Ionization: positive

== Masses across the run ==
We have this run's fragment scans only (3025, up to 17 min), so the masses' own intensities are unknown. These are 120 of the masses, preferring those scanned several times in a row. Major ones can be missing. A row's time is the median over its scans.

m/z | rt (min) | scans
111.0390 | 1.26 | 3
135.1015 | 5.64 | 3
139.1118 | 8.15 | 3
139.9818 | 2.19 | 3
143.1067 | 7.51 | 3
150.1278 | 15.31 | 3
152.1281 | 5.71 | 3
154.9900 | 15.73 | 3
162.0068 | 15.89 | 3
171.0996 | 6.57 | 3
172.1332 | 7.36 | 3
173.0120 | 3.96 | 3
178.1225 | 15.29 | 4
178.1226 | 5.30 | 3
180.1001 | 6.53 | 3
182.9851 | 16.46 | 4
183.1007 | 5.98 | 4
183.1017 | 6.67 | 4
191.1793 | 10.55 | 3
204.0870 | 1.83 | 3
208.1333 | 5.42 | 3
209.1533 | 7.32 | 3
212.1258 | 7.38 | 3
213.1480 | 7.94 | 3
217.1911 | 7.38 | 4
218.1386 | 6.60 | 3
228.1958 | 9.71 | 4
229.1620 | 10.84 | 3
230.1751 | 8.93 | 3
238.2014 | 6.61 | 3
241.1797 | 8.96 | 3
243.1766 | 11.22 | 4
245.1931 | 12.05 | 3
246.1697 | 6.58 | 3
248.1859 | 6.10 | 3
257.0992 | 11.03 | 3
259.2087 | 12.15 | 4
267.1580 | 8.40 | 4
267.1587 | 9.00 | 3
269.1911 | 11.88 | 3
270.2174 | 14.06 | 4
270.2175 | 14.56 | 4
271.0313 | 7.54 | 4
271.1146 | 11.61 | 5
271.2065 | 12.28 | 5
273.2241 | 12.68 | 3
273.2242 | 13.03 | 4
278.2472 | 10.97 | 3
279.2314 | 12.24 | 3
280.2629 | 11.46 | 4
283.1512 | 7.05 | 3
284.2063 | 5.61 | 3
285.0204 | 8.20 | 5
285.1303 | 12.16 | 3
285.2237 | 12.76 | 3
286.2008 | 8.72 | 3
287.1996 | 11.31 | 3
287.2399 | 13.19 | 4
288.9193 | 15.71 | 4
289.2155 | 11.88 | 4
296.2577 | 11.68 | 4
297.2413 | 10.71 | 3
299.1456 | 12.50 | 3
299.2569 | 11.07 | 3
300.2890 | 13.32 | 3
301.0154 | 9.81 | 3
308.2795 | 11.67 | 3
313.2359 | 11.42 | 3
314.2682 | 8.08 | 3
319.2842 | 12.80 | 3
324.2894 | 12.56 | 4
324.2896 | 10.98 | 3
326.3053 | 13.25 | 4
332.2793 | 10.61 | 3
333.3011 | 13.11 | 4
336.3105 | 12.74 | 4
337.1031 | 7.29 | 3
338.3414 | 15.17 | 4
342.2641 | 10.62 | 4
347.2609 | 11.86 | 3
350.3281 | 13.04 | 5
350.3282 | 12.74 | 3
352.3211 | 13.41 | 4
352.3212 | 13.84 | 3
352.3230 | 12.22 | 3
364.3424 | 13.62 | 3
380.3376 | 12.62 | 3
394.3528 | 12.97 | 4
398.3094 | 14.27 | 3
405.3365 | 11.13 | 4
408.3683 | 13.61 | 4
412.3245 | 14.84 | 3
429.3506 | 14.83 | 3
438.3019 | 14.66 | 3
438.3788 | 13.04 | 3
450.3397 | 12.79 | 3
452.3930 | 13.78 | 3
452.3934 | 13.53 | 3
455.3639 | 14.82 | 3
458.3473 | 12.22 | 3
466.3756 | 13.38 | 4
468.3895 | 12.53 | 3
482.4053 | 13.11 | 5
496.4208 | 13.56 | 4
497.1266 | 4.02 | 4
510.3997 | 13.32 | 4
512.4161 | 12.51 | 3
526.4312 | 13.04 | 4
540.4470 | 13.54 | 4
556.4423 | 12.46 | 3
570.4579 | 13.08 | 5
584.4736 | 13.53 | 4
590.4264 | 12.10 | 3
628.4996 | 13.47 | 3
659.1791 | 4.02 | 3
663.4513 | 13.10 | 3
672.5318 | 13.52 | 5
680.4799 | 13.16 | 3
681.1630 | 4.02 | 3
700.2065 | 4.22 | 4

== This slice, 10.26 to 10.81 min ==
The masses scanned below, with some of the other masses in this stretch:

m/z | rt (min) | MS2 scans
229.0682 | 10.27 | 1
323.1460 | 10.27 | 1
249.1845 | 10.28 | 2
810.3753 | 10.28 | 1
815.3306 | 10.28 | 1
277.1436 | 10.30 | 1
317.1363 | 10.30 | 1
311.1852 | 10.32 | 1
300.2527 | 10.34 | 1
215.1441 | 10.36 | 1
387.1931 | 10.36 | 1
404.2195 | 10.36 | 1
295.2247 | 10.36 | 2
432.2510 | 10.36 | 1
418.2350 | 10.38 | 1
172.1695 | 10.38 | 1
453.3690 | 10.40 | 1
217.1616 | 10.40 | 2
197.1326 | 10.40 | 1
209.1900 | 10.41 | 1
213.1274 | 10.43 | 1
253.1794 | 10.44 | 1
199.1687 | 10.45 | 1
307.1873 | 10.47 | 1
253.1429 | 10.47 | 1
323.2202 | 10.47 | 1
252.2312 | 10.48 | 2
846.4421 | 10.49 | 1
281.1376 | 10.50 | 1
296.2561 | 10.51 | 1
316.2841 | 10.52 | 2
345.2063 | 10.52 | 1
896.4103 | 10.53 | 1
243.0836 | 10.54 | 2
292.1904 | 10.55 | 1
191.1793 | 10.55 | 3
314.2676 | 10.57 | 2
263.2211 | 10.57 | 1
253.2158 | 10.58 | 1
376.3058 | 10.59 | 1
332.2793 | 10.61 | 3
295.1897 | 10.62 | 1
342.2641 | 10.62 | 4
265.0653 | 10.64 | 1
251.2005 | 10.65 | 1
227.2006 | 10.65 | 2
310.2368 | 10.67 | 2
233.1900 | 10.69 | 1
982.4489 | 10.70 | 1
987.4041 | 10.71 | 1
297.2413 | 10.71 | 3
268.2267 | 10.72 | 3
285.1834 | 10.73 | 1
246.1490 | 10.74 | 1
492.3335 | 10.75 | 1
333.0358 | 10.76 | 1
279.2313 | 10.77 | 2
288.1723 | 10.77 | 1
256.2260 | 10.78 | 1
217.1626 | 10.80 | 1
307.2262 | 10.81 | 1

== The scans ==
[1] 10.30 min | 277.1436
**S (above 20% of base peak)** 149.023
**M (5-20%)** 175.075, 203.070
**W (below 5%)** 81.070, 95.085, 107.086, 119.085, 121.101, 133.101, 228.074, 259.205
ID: Ion formula C16H21O4+; adduct and structure open.
Annotated peaks:
81.070 = C6H9+
95.085 = C7H11+
107.086 = C8H11+
119.085 = C9H11+
121.101 = C9H13+
133.101 = C10H13+
149.023 = C8H5O3+
175.075 = C11H11O2+
203.070 = C12H11O3+

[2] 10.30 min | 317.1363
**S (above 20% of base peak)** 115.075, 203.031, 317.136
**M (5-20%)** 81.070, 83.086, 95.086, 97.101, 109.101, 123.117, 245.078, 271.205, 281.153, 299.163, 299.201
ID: Ion C16H22NaO5+, likely [M+Na]+ of C16H22O5; structure open.
Annotated peaks:
81.070 = C6H9+
83.086 = C6H11+
95.086 = C7H11+
97.101 = C7H13+
109.101 = C8H13+
115.075 = C6H11O2+
123.117 = C9H15+
203.031 = C9H8NaO4+
245.078 = C12H14NaO4+
317.136 = C16H22NaO5+ precursor

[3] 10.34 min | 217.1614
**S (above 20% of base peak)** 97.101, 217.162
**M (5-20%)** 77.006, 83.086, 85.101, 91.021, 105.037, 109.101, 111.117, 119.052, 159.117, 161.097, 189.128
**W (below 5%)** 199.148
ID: Ion C12H25OS+, likely [M+H]+ of C12H24OS; structure open.
Annotated peaks:
77.006 = C2H5OS+
83.086 = C6H11+
85.101 = C6H13+
91.021 = C3H7OS+
97.101 = C7H13+
105.037 = C4H9OS+
109.101 = C8H13+
111.117 = C8H15+
119.052 = C5H11OS+
217.162 = C12H25OS+ precursor

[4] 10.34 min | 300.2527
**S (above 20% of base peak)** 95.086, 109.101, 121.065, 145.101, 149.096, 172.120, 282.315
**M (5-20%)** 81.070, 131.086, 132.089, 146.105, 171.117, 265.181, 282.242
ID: Ion formula C17H34NO3+; adduct and structure open.
Annotated peaks:
81.070 = C6H9+
95.086 = C7H11+
109.101 = C8H13+
121.065 = C8H9O+
131.086 = C10H11+
145.101 = C11H13+
149.096 = C10H13O+
282.242 = C17H32NO2+

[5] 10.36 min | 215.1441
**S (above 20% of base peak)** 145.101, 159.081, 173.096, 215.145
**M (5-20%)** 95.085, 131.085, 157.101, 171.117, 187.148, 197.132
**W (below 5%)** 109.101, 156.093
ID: Ion formula C15H19O+; adduct and structure open.
Annotated peaks:
95.085 = C7H11+
109.101 = C8H13+
131.085 = C10H11+
145.101 = C11H13+
157.101 = C12H13+
159.081 = C11H11O+
171.117 = C13H15+
173.096 = C12H13O+
187.148 = C14H19+
197.132 = C15H17+
215.145 = C15H19O+ precursor

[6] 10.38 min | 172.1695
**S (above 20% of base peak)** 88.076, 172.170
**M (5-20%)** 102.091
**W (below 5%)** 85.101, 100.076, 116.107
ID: Ion formula C10H22NO+; adduct and structure open.
Annotated peaks:
85.101 = C6H13+
88.076 = C4H10NO+
100.076 = C5H10NO+
102.091 = C5H12NO+
116.107 = C6H14NO+
172.170 = C10H22NO+ precursor

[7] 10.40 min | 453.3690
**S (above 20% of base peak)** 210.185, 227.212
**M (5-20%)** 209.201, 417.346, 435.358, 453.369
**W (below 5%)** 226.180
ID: Best ion formula, uncertain: C26H49N2O4+.
Annotated peaks:
209.201 = C13H25N2+
210.185 = C13H24NO+
226.180 = C13H24NO2+
227.212 = C13H27N2O+
417.346 = C26H45N2O2+
435.358 = C26H47N2O3+
453.369 = C26H49N2O4+ precursor

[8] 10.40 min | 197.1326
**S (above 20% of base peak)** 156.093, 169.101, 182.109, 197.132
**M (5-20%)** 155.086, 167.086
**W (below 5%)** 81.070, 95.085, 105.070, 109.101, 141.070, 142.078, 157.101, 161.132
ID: Ion formula C15H17+; adduct and structure open.
Annotated peaks:
81.070 = C6H9+
95.085 = C7H11+
105.070 = C8H9+
109.101 = C8H13+
141.070 = C11H9+
155.086 = C12H11+
156.093 = C12H12+•
157.101 = C12H13+
167.086 = C13H11+
169.101 = C13H13+
182.109 = C14H14+•
197.132 = C15H17+ precursor

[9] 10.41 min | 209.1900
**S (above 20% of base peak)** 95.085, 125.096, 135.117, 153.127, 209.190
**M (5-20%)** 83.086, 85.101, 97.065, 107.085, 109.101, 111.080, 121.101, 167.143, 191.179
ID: Ion formula C14H25O+; adduct and structure open.
Annotated peaks:
83.086 = C6H11+
85.101 = C6H13+
95.085 = C7H11+
97.065 = C6H9O+
107.085 = C8H11+
109.101 = C8H13+
111.080 = C7H11O+
121.101 = C9H13+
125.096 = C8H13O+
135.117 = C10H15+
153.127 = C10H17O+
167.143 = C11H19O+
191.179 = C14H23+
209.190 = C14H25O+ precursor

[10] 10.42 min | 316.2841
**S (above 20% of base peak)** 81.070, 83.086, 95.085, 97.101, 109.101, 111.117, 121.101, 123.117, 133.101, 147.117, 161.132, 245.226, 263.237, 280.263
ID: Ion formula C18H38NO3+; adduct and structure open.
Annotated peaks:
81.070 = C6H9+
83.086 = C6H11+
95.085 = C7H11+
97.101 = C7H13+
109.101 = C8H13+
111.117 = C8H15+
121.101 = C9H13+
123.117 = C9H15+
133.101 = C10H13+
147.117 = C11H15+
161.132 = C12H17+
245.226 = C18H29+
263.237 = C18H31O+
280.263 = C18H34NO+

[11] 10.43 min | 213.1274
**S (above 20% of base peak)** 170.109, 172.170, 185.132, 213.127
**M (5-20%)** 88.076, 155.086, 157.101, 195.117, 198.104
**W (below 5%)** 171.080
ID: Ion formula C15H17O+; adduct and structure open.
Annotated peaks:
155.086 = C12H11+
157.101 = C12H13+
170.109 = C13H14+•
171.080 = C12H11O+
185.132 = C14H17+
195.117 = C15H15+
213.127 = C15H17O+ precursor

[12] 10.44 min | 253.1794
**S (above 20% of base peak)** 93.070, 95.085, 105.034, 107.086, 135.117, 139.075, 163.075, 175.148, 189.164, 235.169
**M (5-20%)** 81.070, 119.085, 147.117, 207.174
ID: Ion C15H25O3+, likely [M+H]+ of C15H24O3; structure open.
Annotated peaks:
81.070 = C6H9+
93.070 = C7H9+
95.085 = C7H11+
105.034 = C7H5O+
107.086 = C8H11+
119.085 = C9H11+
135.117 = C10H15+
139.075 = C8H11O2+
147.117 = C11H15+
175.148 = C13H19+
189.164 = C14H21+
207.174 = C14H23O+
235.169 = C15H23O2+

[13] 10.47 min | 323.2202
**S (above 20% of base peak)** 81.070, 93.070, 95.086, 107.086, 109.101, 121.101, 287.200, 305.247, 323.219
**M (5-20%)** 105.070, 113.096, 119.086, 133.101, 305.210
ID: Precursor loses H2O to 305.210, 2 H2O to 287.200. Fragments with one fitting formula: 133.101 C10H13+, 121.101 C9H13+, 119.086 C9H11+, 109.101 C8H13+, 107.086 C8H11+, 105.070 C8H9+, 95.086 C7H11+, 93.070 C7H9+, 81.070 C6H9+.

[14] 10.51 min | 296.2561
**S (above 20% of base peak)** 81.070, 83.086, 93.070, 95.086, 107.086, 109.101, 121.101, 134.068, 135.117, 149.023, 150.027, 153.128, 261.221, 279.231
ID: Best ion formula, uncertain: C18H34NO2+. This scan alone may not settle the call.
Annotated peaks:
81.070 = C6H9+
83.086 = C6H11+
93.070 = C7H9+
95.086 = C7H11+
107.086 = C8H11+
109.101 = C8H13+
121.101 = C9H13+
135.117 = C10H15+
153.128 = C10H17O+
261.221 = C18H29O+
279.231 = C18H31O2+

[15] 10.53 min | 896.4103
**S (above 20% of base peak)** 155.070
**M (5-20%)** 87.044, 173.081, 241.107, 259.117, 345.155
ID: Likely CC(O)CC(=O)OC(C)CC(=O)OC(C)CC(=O)OC(C)CC(=O)OC(C)CC(=O)OC(C)CC(=O)OC(C)CC(=O)OC(C)CC(=O)OC(C)CC(=O)OC(C)CC(=O)O (C40H62O21, [M+NH4]+).
Chance of each structure for C40H62O21 [M+NH4]+:
CC(O)CC(=O)OC(C)CC(=O)OC(C)CC(=O)OC(C)CC(=O)OC(C)CC(=O)OC(C)CC(=O)OC(C)CC(=O)OC(C)CC(=O)OC(C)CC(=O)OC(C)CC(=O)O: 0.72
none of these: 0.28
Annotated peaks:
87.044 = C4H7O2+
155.070 = C8H11O3+
173.081 = C8H13O4+
241.107 = C12H17O5+
259.117 = C12H19O6+
345.155 = C16H25O8+

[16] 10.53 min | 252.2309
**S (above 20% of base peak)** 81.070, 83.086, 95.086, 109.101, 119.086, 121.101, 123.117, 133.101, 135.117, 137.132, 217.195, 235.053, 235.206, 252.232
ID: Best ion formula, uncertain: C16H30NO+. This scan alone may not settle the call.
Annotated peaks:
81.070 = C6H9+
83.086 = C6H11+
95.086 = C7H11+
109.101 = C8H13+
119.086 = C9H11+
121.101 = C9H13+
123.117 = C9H15+
133.101 = C10H13+
135.117 = C10H15+
137.132 = C10H17+
217.195 = C16H25+
235.206 = C16H27O+
252.232 = C16H30NO+ precursor

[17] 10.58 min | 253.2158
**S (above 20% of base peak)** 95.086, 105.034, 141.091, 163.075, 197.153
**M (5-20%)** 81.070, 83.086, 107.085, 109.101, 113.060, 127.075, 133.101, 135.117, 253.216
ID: Best ion formula, uncertain: C16H29O2+.
Annotated peaks:
81.070 = C6H9+
83.086 = C6H11+
95.086 = C7H11+
107.085 = C8H11+
109.101 = C8H13+
113.060 = C6H9O2+
127.075 = C7H11O2+
133.101 = C10H13+
135.117 = C10H15+
141.091 = C8H13O2+
197.153 = C12H21O2+
253.216 = C16H29O2+ precursor

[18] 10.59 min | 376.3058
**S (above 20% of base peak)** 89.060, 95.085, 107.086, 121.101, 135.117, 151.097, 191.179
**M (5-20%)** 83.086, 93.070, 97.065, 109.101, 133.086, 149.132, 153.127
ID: Ion C20H42NO5+, likely [M+NH4]+ of C20H38O5; structure open.
Annotated peaks:
83.086 = C6H11+
93.070 = C7H9+
95.085 = C7H11+
97.065 = C6H9O+
107.086 = C8H11+
109.101 = C8H13+
121.101 = C9H13+
135.117 = C10H15+
149.132 = C11H17+
151.097 = C6H15O4+
153.127 = C10H17O+
191.179 = C14H23+

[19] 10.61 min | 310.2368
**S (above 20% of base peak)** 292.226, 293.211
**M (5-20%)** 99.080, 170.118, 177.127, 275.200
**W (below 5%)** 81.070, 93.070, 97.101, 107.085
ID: Best ion formula, uncertain: C18H32NO3+. This scan alone may not settle the call.
Annotated peaks:
81.070 = C6H9+
93.070 = C7H9+
97.101 = C7H13+
99.080 = C6H11O+
107.085 = C8H11+
170.118 = C9H16NO2+
177.127 = C12H17O+
275.200 = C18H27O2+
292.226 = C18H30NO2+
293.211 = C18H29O3+

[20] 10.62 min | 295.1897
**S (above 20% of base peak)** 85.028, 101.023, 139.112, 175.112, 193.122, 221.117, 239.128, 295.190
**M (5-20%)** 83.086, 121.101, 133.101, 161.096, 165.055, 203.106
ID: Ion C17H27O4+, likely [M+H]+ of C17H26O4; structure open.
Annotated peaks:
83.086 = C6H11+
85.028 = C4H5O2+
101.023 = C4H5O3+
121.101 = C9H13+
133.101 = C10H13+
139.112 = C9H15O+
161.096 = C11H13O+
165.055 = C9H9O3+
175.112 = C12H15O+
193.122 = C12H17O2+
221.117 = C13H17O3+
239.128 = C13H19O4+
295.190 = C17H27O4+ precursor

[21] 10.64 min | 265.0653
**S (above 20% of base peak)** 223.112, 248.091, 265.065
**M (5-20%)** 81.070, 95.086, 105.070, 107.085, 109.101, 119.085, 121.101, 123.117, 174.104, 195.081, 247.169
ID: Best ion formula, uncertain: C15H14NaOS+. This ion alone may not settle the call.

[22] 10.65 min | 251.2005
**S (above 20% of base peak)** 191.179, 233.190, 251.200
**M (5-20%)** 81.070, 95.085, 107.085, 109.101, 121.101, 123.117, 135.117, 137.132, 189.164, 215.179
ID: C16H26O2, seen as [M+H]+. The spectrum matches Sclareolide, C1(C)(C)CCCC2(C)C1CCC1(C)OC(=O)CC12 (MSI level 2).
Annotated peaks:
81.070 = C6H9+
95.085 = C7H11+
107.085 = C8H11+
109.101 = C8H13+
121.101 = C9H13+
123.117 = C9H15+
135.117 = C10H15+
137.132 = C10H17+
189.164 = C14H21+
191.179 = C14H23+
215.179 = C16H23+
233.190 = C16H25O+
251.200 = C16H27O2+ precursor

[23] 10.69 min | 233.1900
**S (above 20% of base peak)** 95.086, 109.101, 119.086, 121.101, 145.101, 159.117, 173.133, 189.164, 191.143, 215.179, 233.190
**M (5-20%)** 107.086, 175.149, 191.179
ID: Appears at about the same time as scan 22, and the two masses fit one molecule, C16H26O2, as [M+H]+ there and [M+H-H2O]+ here. That would make the ion C16H25O+.
Annotated peaks:
95.086 = C7H11+
107.086 = C8H11+
109.101 = C8H13+
119.086 = C9H11+
121.101 = C9H13+
145.101 = C11H13+
159.117 = C12H15+
173.133 = C13H17+
175.149 = C13H19+
189.164 = C14H21+
191.143 = C13H19O+
191.179 = C14H23+
215.179 = C16H23+
233.190 = C16H25O+ precursor

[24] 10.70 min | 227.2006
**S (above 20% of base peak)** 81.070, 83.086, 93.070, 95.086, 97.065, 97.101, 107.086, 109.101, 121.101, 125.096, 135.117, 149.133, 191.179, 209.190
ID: Ion C14H27O2+, likely [M+H]+ of C14H26O2; structure open.
Chance of each structure:
delta-Tetradecalactone, CCCCCCCCCC1CCCC(=O)O1 as [M+H]+: 0.25
gamma-Tetradecalactone, CCCCCCCCCCC1CCC(=O)O1 as [M+H]+: 0.07
hydroxytetradecanoate, CCCCCCCCCCCC(O)CC(=O)O as [M+H-H2O]+: 0.06
none of these: 0.62
Annotated peaks:
81.070 = C6H9+
83.086 = C6H11+
93.070 = C7H9+
95.086 = C7H11+
97.065 = C6H9O+
97.101 = C7H13+
107.086 = C8H11+
109.101 = C8H13+
121.101 = C9H13+
125.096 = C8H13O+
149.133 = C11H17+
191.179 = C14H23+
209.190 = C14H25O+

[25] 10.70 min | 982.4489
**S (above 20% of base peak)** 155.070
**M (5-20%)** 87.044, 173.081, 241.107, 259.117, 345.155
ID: Ion C44H72NO23+, likely [M+NH4]+ of C44H68O23; structure open.
Chance of each structure for C44H68O23 [M+NH4]+:
CC(O)CC(=O)OC(C)CC(=O)OC(C)CC(=O)OC(C)CC(=O)OC(C)CC(=O)OC(C)CC(=O)OC(C)CC(=O)OC(C)CC(=O)OC(C)CC(=O)OC(C)CC(=O)OC(C)CC(=O)O (in silico): 0.20
none of these: 0.80
Annotated peaks:
87.044 = C4H7O2+
155.070 = C8H11O3+
173.081 = C8H13O4+
241.107 = C12H17O5+
259.117 = C12H19O6+
345.155 = C16H25O8+

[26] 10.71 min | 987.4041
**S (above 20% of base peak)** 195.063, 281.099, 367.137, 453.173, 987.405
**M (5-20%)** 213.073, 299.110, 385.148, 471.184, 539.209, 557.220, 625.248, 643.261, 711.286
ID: Appears at about the same time as scan 25, and together they fit one molecule, C44H68O23, as [M+NH4]+ there and [M+Na]+ here. So this ion is probably C44H68NaO23+.
Chance of each structure for C44H68O23 [M+Na]+:
CC(O)CC(=O)OC(C)CC(=O)OC(C)CC(=O)OC(C)CC(=O)OC(C)CC(=O)OC(C)CC(=O)OC(C)CC(=O)OC(C)CC(=O)OC(C)CC(=O)OC(C)CC(=O)OC(C)CC(=O)O (in silico): 0.22
none of these: 0.78
Annotated peaks:
195.063 = C8H12NaO4+
213.073 = C8H14NaO5+
281.099 = C12H18NaO6+
299.110 = C12H20NaO7+
987.405 = C44H68NaO23+ precursor

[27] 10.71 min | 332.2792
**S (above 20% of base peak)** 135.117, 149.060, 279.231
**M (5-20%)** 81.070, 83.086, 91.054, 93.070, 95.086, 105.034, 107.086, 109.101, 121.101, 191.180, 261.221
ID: Best ion formula, uncertain: C18H38NO4+.
Annotated peaks:
81.070 = C6H9+
83.086 = C6H11+
91.054 = C7H7+
93.070 = C7H9+
95.086 = C7H11+
105.034 = C7H5O+
107.086 = C8H11+
109.101 = C8H13+
121.101 = C9H13+
135.117 = C10H15+
261.221 = C18H29O+
279.231 = C18H31O2+

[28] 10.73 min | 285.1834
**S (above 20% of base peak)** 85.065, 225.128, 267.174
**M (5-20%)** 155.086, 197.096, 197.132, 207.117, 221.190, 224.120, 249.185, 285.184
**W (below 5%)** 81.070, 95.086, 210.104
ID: Ion formula C19H25O2+; adduct and structure open.
Annotated peaks:
81.070 = C6H9+
85.065 = C5H9O+
95.086 = C7H11+
155.086 = C12H11+
197.096 = C14H13O+
197.132 = C15H17+
207.117 = C16H15+
224.120 = C16H16O+•
225.128 = C16H17O+
267.174 = C19H23O+
285.184 = C19H25O2+ precursor

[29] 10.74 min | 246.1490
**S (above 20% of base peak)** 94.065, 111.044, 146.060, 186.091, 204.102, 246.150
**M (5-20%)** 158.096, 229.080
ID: Ion C15H20NO2+, likely [M+H]+ of C15H19NO2; structure open.
Annotated peaks:
94.065 = C6H8N+
111.044 = C6H7O2+
146.060 = C9H8NO+
158.096 = C11H12N+
186.091 = C12H12NO+
204.102 = C12H14NO2+
246.150 = C15H20NO2+ precursor

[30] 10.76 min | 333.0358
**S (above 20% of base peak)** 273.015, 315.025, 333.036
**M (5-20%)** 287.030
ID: Formula C14H8N2O8 ([M+H]+), rings plus double bonds: 12. No structure assigned.
Annotated peaks:
287.030 = C13H7N2O6+
333.036 = C14H9N2O8+ precursor

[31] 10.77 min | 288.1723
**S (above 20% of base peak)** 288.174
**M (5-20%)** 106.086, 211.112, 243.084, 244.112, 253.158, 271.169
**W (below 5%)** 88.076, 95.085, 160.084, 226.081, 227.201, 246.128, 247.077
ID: Fragments with one fitting formula: 106.086 C4H12NO2+, 88.076 C4H10NO+.

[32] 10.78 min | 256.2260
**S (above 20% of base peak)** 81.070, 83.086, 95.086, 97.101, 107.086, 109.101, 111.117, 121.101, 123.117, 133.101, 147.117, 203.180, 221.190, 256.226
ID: Ion formula C15H30NO2+; adduct and structure open.
Annotated peaks:
81.070 = C6H9+
83.086 = C6H11+
95.086 = C7H11+
97.101 = C7H13+
107.086 = C8H11+
109.101 = C8H13+
111.117 = C8H15+
121.101 = C9H13+
123.117 = C9H15+
133.101 = C10H13+
203.180 = C15H23+
221.190 = C15H25O+
256.226 = C15H30NO2+ precursor

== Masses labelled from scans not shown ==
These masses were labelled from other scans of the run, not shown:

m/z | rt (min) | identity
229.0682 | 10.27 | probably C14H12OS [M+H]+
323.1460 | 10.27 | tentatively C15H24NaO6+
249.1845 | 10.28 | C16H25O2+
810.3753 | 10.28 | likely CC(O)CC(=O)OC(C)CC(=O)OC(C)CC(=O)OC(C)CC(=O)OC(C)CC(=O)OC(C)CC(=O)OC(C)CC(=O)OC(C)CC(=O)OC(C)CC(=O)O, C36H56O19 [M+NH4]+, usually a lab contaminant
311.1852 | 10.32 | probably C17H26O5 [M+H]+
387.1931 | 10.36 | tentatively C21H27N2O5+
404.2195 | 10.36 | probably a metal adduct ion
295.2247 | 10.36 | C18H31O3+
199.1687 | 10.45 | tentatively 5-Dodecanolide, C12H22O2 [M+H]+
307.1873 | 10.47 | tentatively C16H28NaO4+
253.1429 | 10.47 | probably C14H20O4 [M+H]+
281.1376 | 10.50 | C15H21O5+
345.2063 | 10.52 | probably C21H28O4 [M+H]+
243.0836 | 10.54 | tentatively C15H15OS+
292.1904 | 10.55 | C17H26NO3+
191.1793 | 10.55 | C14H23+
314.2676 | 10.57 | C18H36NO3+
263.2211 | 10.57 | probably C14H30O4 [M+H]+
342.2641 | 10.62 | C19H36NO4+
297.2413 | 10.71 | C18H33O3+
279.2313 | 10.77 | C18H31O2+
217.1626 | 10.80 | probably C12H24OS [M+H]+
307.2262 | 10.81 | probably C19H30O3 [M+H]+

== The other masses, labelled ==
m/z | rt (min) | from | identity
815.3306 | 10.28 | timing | probably [M+Na]+ of the molecule that gives 810.3753 (C36H56O19), usually a lab contaminant
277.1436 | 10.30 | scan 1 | C16H21O4+
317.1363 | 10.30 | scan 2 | probably C16H22O5 [M+Na]+
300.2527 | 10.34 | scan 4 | C17H34NO3+
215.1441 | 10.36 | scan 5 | C15H19O+
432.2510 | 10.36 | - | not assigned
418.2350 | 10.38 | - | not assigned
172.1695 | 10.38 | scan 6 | C10H22NO+
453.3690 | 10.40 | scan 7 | tentatively C26H49N2O4+
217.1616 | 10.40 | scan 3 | probably C12H24OS [M+H]+
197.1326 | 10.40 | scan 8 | C15H17+
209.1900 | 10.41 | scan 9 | C14H25O+
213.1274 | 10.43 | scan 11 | C15H17O+
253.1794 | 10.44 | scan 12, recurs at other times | probably C15H24O3 [M+H]+ (perhaps background, or a peak's tail)
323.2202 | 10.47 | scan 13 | not assigned
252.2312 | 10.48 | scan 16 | tentatively C16H30NO+
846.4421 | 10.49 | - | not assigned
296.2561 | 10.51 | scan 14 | tentatively C18H34NO2+
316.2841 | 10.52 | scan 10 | C18H38NO3+
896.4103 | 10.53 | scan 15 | likely CC(O)CC(=O)OC(C)CC(=O)OC(C)CC(=O)OC(C)CC(=O)OC(C)CC(=O)OC(C)CC(=O)OC(C)CC(=O)OC(C)CC(=O)OC(C)CC(=O)OC(C)CC(=O)O, C40H62O21 [M+NH4]+
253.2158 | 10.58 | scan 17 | tentatively C16H29O2+
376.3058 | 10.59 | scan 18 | probably C20H38O5 [M+NH4]+
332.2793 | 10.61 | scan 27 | tentatively C18H38NO4+
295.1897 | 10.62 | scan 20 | probably C17H26O4 [M+H]+
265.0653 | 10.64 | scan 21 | tentatively C15H14NaOS+
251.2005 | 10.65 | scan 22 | putatively Sclareolide, C16H26O2 [M+H]+
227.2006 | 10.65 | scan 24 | probably C14H26O2 [M+H]+
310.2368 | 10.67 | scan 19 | tentatively C18H32NO3+
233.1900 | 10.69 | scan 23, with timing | probably [M+H-H2O]+ of the molecule that gives 251.2005 (putatively Sclareolide)
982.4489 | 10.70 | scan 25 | probably C44H68O23 [M+NH4]+
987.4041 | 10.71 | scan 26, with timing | probably [M+Na]+ of the molecule that gives 982.4489 (C44H68O23)
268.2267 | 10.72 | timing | probably [M+NH4]+ of the molecule that gives 251.2005 (putatively Sclareolide)
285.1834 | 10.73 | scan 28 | C19H25O2+
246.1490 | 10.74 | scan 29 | probably C15H19NO2 [M+H]+
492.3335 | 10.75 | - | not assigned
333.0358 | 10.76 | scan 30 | probably C14H8N2O8 [M+H]+
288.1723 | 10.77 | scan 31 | not assigned
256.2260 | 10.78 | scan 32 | C15H30NO2+

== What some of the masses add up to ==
- At 10.28 min, 2 masses probably come from one molecule, likely CC(O)CC(=O)OC(C)CC(=O)OC(C)CC(=O)OC(C)CC(=O)OC(C)CC(=O)OC(C)CC(=O)OC(C)CC(=O)OC(C)CC(=O)OC(C)CC(=O)O (C36H56O19), usually a lab contaminant: 810.3753 [M+NH4]+ and 815.3306 [M+Na]+.
- At 10.65 min, 3 masses probably come from one molecule, putatively Sclareolide (C16H26O2): 251.2005 [M+H]+, 268.2267 [M+NH4]+ and 233.1900 [M+H-H2O]+.
- At 10.70 min, 2 masses probably come from one molecule, C44H68O23: 982.4489 [M+NH4]+ and 987.4041 [M+Na]+.